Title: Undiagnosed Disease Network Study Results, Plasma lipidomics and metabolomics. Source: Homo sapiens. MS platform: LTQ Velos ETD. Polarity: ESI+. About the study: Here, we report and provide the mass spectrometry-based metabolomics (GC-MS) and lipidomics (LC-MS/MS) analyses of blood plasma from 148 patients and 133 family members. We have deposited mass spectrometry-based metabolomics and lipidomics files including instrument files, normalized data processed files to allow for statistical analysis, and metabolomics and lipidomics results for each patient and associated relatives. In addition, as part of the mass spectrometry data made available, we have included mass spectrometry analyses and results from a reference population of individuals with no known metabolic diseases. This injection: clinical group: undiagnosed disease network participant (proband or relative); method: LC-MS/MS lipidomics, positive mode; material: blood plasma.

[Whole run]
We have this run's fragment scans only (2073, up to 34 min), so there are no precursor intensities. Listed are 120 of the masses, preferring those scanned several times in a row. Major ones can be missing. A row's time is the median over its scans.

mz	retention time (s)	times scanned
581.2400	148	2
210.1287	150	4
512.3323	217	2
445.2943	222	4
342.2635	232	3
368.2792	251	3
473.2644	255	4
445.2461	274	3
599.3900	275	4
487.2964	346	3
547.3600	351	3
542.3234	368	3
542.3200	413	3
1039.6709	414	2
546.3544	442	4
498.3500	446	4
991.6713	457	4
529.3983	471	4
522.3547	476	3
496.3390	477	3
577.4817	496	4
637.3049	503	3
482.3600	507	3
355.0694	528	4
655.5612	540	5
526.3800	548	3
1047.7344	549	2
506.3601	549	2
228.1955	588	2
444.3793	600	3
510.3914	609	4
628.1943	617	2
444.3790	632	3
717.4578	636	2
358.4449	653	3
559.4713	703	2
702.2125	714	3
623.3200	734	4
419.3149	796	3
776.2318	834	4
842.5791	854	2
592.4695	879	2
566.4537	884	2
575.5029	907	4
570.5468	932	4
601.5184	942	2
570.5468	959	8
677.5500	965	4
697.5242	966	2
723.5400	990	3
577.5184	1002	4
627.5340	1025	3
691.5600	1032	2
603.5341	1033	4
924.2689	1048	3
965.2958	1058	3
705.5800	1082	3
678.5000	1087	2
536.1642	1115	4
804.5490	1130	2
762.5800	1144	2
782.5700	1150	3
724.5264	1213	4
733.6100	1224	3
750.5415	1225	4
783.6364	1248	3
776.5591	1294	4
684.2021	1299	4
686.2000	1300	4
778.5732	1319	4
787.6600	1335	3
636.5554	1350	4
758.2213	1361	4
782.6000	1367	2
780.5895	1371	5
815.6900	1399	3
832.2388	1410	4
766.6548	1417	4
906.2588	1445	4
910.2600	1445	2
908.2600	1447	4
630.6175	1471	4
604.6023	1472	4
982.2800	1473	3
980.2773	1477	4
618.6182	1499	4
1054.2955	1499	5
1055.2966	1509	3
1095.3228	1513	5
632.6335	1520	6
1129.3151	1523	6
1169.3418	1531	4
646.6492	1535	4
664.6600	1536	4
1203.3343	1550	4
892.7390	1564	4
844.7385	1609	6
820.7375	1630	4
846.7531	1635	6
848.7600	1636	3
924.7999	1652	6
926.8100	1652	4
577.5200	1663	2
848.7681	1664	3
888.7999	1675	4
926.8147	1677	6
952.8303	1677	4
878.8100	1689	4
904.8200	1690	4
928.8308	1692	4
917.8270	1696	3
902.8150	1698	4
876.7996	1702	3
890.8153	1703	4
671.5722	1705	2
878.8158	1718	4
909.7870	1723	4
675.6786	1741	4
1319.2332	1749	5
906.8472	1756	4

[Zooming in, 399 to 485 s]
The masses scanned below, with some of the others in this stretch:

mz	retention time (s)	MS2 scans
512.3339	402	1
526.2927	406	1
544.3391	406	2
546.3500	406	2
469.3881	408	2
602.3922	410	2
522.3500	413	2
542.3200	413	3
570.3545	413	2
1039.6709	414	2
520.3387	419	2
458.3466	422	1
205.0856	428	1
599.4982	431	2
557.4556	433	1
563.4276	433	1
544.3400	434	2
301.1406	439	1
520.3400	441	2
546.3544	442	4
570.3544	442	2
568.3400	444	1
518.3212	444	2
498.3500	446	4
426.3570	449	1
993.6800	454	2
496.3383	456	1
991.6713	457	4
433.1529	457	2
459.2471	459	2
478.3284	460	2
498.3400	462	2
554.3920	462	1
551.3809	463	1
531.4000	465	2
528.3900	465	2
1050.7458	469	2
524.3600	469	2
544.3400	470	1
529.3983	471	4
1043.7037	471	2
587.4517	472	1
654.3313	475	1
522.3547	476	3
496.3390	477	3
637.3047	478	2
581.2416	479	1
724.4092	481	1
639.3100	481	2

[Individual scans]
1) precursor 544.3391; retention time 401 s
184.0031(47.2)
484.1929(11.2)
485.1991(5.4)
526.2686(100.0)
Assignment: Ion formula C28H51NO7P+; adduct and structure open. A better scan would help confirm this. Much of the strong signal is not assigned to this ion.

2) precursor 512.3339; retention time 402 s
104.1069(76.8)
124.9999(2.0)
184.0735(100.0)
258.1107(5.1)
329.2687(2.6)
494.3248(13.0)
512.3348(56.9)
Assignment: A weak lead: LPC 16:0;O, C24H50NO8P, [M+H]+. Estimated probability 0.99.
Assigned peaks: 104.1069 C5H14NO+; 184.0735 C5H15NO4P+; 258.1107 C8H21NO6P+; 494.3248 C24H49NO7P+ (H2O lost); 512.3348 C24H51NO8P+ (precursor)

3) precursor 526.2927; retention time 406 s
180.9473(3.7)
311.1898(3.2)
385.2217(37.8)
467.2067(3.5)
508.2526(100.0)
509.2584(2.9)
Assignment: Ion formula probably C27H45NO7P+. A better scan would help confirm this. Much of the strong signal is not assigned to this ion.

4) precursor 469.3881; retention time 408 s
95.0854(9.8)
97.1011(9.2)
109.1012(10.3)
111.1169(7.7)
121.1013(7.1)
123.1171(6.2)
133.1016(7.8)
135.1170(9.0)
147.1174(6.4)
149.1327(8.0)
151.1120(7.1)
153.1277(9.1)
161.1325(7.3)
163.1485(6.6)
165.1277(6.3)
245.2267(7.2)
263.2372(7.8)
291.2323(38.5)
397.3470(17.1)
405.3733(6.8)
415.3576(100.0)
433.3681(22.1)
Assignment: Likely formula C28H52O5 ([M+H]+, ion C28H53O5+). Estimated probability 0.71.
Assigned peaks: 95.0854 C7H11+; 97.1011 C7H13+; 109.1012 C8H13+; 111.1169 C8H15+; 121.1013 C9H13+; 123.1171 C9H15+; 133.1016 C10H13+; 135.1170 C10H15+; 147.1174 C11H15+; 149.1327 C11H17+; 151.1120 C10H15O+; 153.1277 C10H17O+; 161.1325 C12H17+; 163.1485 C12H19+; 165.1277 C11H17O+; 245.2267 C18H29+; 263.2372 C18H31O+; 397.3470 C28H45O+; 405.3733 C27H49O2+ (CH2O2 + H2O lost); 415.3576 C28H47O2+ (3 H2O lost); 433.3681 C28H49O3+ (2 H2O lost)

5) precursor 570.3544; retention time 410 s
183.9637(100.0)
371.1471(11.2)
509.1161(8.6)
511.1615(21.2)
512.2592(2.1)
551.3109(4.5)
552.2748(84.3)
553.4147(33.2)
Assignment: Ion formula probably C30H53NO7P+. Much of the strong signal is not assigned to this ion.

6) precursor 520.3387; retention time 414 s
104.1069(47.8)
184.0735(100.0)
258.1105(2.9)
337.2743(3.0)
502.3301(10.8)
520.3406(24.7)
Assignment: LPC 18:2, C26H50NO7P, [M+H]+; lysophosphatidylcholine by its class-specific fragments.
Assigned peaks: 104.1069 C5H14NO+; 184.0735 C5H15NO4P+; 502.3301 C26H49NO6P+ (H2O lost); 520.3406 C26H51NO7P+ (precursor)

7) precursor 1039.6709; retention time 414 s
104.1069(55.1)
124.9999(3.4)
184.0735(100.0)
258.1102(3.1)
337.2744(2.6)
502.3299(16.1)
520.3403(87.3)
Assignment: Elutes with scan 6, and the two masses fit one molecule, C26H50NO7P, as [M+H]+ there and [2M+H]+ here. That would make the ion C52H101N2O14P2+.
Assigned peaks: 104.1069 C5H14NO+; 184.0735 C5H15NO4P+; 502.3299 C26H49NO6P+

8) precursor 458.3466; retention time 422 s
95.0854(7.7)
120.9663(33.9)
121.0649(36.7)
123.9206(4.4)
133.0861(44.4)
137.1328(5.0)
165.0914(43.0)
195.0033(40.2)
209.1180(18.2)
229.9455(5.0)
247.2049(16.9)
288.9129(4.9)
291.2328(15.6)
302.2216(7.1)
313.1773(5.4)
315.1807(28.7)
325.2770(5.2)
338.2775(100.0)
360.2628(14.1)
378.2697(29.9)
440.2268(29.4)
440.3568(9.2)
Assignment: Likely formula C25H44O6 ([M+NH4]+, ion C25H48NO6+).

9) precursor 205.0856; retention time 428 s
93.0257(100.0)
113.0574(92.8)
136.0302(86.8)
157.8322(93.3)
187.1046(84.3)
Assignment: Ion formula probably C12H13O3+. A better scan would help confirm this.

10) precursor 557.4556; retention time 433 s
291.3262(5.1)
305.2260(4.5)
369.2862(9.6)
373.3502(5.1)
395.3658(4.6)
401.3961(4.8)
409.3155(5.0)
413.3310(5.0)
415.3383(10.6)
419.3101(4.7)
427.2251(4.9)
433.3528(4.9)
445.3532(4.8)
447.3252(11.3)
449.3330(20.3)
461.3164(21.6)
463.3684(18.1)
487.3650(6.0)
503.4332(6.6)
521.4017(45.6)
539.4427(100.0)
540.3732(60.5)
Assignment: Ion formula probably C36H61O4+. Much of the strong signal is not assigned to this ion.

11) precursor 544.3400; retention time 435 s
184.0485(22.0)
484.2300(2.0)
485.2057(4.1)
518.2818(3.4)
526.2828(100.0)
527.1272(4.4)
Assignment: Ion formula C28H51NO7P+; adduct and structure open. A better scan would help confirm this. Much of the strong signal is not assigned to this ion.

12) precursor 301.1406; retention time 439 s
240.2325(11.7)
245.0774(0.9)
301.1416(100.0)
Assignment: Ion formula C16H22NaO4+; adduct and structure open. Another ion of the same compound would help confirm this.

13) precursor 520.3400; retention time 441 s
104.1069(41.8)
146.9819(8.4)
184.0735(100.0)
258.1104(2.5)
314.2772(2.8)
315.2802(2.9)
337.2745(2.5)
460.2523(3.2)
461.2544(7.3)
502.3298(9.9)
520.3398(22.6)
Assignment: Likely formula C26H50NO7P ([M+H]+, ion C26H51NO7P+). Estimated probability 0.95. Class: Glycerophospholipids.
Assigned peaks: 104.1069 C5H14NO+; 184.0735 C5H15NO4P+; 502.3298 C26H49NO6P+ (H2O lost); 520.3398 C26H51NO7P+ (precursor)

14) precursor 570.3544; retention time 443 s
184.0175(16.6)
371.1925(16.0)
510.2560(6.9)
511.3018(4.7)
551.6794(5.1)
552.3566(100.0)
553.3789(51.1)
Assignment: Ion formula C30H53NO7P+; adduct and structure open. A better scan would help confirm this. Much of the strong signal is not assigned to this ion.

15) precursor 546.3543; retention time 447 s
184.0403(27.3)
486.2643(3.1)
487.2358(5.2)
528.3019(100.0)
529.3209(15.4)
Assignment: Ion formula C28H53NO7P+; adduct and structure open. A better scan would help confirm this. Much of the strong signal is not assigned to this ion.

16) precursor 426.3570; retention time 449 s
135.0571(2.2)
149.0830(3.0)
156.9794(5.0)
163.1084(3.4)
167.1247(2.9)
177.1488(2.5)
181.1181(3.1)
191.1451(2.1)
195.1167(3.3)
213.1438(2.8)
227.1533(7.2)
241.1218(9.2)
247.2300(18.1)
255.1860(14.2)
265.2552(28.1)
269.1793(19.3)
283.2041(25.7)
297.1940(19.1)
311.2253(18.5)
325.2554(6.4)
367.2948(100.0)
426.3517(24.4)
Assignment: Ion formula probably C25H48NO4+. A better scan would help confirm this. Much of the strong signal is not assigned to this ion.

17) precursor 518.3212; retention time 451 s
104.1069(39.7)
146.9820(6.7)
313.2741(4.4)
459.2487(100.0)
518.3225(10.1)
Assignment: Probably LPC 16:0, C24H50NO7P, as [M+Na]+. Estimated probability 0.73.
Assigned peaks: 104.1069 C5H14NO+; 146.9820 C2H5NaO4P+; 313.2741 C19H37O3+; 459.2487 C21H41NaO7P+ (C3H9N lost); 518.3225 C24H50NNaO7P+ (precursor)

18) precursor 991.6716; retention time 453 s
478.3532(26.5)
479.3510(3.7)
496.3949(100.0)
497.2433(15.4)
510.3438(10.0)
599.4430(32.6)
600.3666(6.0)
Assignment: Ion formula C48H101N2O14P2+; adduct and structure open. A better scan would help confirm this. Estimated probability 0.96.
Assigned peaks: 478.3532 C28H48NO5+; 496.3949 C36H50N+; 510.3438 C28H48NO7+

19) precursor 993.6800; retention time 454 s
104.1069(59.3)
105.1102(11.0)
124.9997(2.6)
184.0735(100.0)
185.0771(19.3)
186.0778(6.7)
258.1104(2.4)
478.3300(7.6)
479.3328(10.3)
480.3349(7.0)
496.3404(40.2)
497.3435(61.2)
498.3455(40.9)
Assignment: Ion formula probably C48H101N2O14P2+. What was isolated is the M+2 isotope of that ion. Estimated probability 0.66.

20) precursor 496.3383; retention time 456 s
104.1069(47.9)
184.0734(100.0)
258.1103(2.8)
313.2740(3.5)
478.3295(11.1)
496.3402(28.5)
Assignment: Fragments are those of a lysophosphatidylcholine. Mass fits LPC 16:0, C24H50NO7P, as [M+H]+. Branching and the place of the chain on the backbone are not determined.
Assigned peaks: 104.1069 C5H14NO+; 184.0734 C5H15NO4P+; 478.3295 C24H49NO6P+ (H2O lost); 496.3402 C24H51NO7P+ (precursor)

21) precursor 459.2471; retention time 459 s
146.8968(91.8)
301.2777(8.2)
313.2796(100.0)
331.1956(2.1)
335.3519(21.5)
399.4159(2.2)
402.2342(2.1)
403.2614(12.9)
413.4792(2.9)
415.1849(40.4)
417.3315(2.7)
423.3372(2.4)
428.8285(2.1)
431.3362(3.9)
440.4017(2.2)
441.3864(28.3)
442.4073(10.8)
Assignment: Ion formula probably C21H41NaO7P+. A better scan would help confirm this. Much of the strong signal is not assigned to this ion.

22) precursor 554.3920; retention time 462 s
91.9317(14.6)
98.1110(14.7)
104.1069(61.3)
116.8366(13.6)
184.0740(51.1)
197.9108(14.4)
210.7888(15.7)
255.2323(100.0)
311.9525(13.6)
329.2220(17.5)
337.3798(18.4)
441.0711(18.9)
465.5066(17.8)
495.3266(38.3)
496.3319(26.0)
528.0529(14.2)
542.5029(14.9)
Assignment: Ion formula probably C26H57N3O7P+. A better scan would help confirm this.

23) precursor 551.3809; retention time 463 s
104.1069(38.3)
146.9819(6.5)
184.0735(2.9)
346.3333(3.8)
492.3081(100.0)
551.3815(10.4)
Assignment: Neutral losses: C3H9N to 492.3081. Low-mass fragments fit 104.1069 C5H14NO+. Commonly read as 104.1069 (choline), though other structures fit.

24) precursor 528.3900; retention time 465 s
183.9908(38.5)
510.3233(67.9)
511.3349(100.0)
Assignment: Ion formula probably C29H54NO7+. A better scan would help confirm this. Much of the strong signal is not assigned to this ion.

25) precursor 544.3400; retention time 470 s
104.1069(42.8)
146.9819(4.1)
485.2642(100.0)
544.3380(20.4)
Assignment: Ion formula probably C28H51NO7P+.

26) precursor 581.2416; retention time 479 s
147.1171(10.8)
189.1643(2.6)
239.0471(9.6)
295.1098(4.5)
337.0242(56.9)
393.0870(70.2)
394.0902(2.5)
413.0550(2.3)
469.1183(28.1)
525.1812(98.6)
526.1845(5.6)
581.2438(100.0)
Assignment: Neutral losses: C4H8 to 525.1812. Low-mass fragments fit 147.1171 C11H15+. Candidate ion formulas, none certain: C23H42NaO15+ 0.30.

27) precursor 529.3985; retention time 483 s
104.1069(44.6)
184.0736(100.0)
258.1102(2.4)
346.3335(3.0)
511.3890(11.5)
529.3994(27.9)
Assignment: Neutral losses: H2O to 511.3890. Candidate ion formulas, none certain: C32H53N2O4+ 0.87. If right, neutral C32H52N2O4, [M+H]+. Assuming C32H53N2O4+: assigned ions: 511.3890 C32H51N2O3+, 104.1069 C5H14NO+.

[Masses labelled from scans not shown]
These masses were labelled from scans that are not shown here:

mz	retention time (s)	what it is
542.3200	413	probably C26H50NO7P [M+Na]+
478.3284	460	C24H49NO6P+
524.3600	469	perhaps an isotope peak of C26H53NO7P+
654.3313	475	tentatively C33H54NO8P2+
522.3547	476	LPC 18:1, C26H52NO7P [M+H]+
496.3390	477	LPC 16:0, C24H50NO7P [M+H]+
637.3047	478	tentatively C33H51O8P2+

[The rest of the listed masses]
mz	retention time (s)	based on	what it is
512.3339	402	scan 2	tentatively LPC 16:0;O, C24H50NO8P [M+H]+
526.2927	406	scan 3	tentatively C27H45NO7P+ (the spectrum may be mixed)
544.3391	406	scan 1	probably C28H51NO7P+ (the spectrum may be mixed)
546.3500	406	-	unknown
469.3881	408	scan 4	probably C28H52O5 [M+H]+
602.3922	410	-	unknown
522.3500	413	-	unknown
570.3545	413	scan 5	tentatively C30H53NO7P+ (the spectrum may be mixed)
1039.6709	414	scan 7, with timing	probably [2M+H]+ of the molecule that gives 520.3387 (LPC 18:2)
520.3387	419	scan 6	LPC 18:2, C26H50NO7P [M+H]+
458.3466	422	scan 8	probably C25H44O6 [M+NH4]+
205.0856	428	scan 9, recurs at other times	tentatively C12H13O3+ (perhaps background, or a peak's tail)
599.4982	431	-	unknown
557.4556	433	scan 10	tentatively C36H61O4+ (the spectrum may be mixed)
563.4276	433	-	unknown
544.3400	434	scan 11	probably C28H51NO7P+ (the spectrum may be mixed)
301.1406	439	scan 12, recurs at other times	probably C16H22NaO4+ (perhaps background, or a peak's tail)
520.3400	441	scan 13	probably C26H50NO7P [M+H]+
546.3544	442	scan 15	probably C28H53NO7P+ (the spectrum may be mixed)
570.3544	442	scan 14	probably C30H53NO7P+ (the spectrum may be mixed)
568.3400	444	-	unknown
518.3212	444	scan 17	likely LPC 16:0, C24H50NO7P [M+Na]+
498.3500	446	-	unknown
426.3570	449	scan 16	tentatively C25H48NO4+ (the spectrum may be mixed)
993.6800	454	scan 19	perhaps an isotope peak of C48H101N2O14P2+
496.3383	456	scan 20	LPC 16:0, C24H50NO7P [M+H]+
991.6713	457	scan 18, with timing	probably [2M+H]+ of the molecule that gives 496.3383 (LPC 16:0)
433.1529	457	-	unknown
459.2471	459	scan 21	tentatively C21H41NaO7P+ (the spectrum may be mixed)
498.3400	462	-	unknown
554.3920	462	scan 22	tentatively C26H57N3O7P+
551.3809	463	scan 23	unknown
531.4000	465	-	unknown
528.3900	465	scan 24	tentatively C29H54NO7+ (the spectrum may be mixed)
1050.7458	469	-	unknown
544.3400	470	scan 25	tentatively C28H51NO7P+
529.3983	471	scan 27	unknown
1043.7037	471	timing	probably [2M+H]+ of the molecule that gives 522.3547 (LPC 18:1)
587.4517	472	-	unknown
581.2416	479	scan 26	unknown
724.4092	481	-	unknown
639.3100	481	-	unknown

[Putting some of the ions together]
- At 419 s, 2 masses probably come from one molecule, LPC 18:2 (C26H50NO7P): 520.3387 [M+H]+ and 1039.6709 [2M+H]+.
- At 456 s, 2 masses probably come from one molecule, LPC 16:0 (C24H50NO7P): 496.3383 [M+H]+ and 991.6713 [2M+H]+.
- At 476 s, 2 masses probably come from one molecule, LPC 18:1 (C26H52NO7P): 522.3547 [M+H]+ and 1043.7037 [2M+H]+.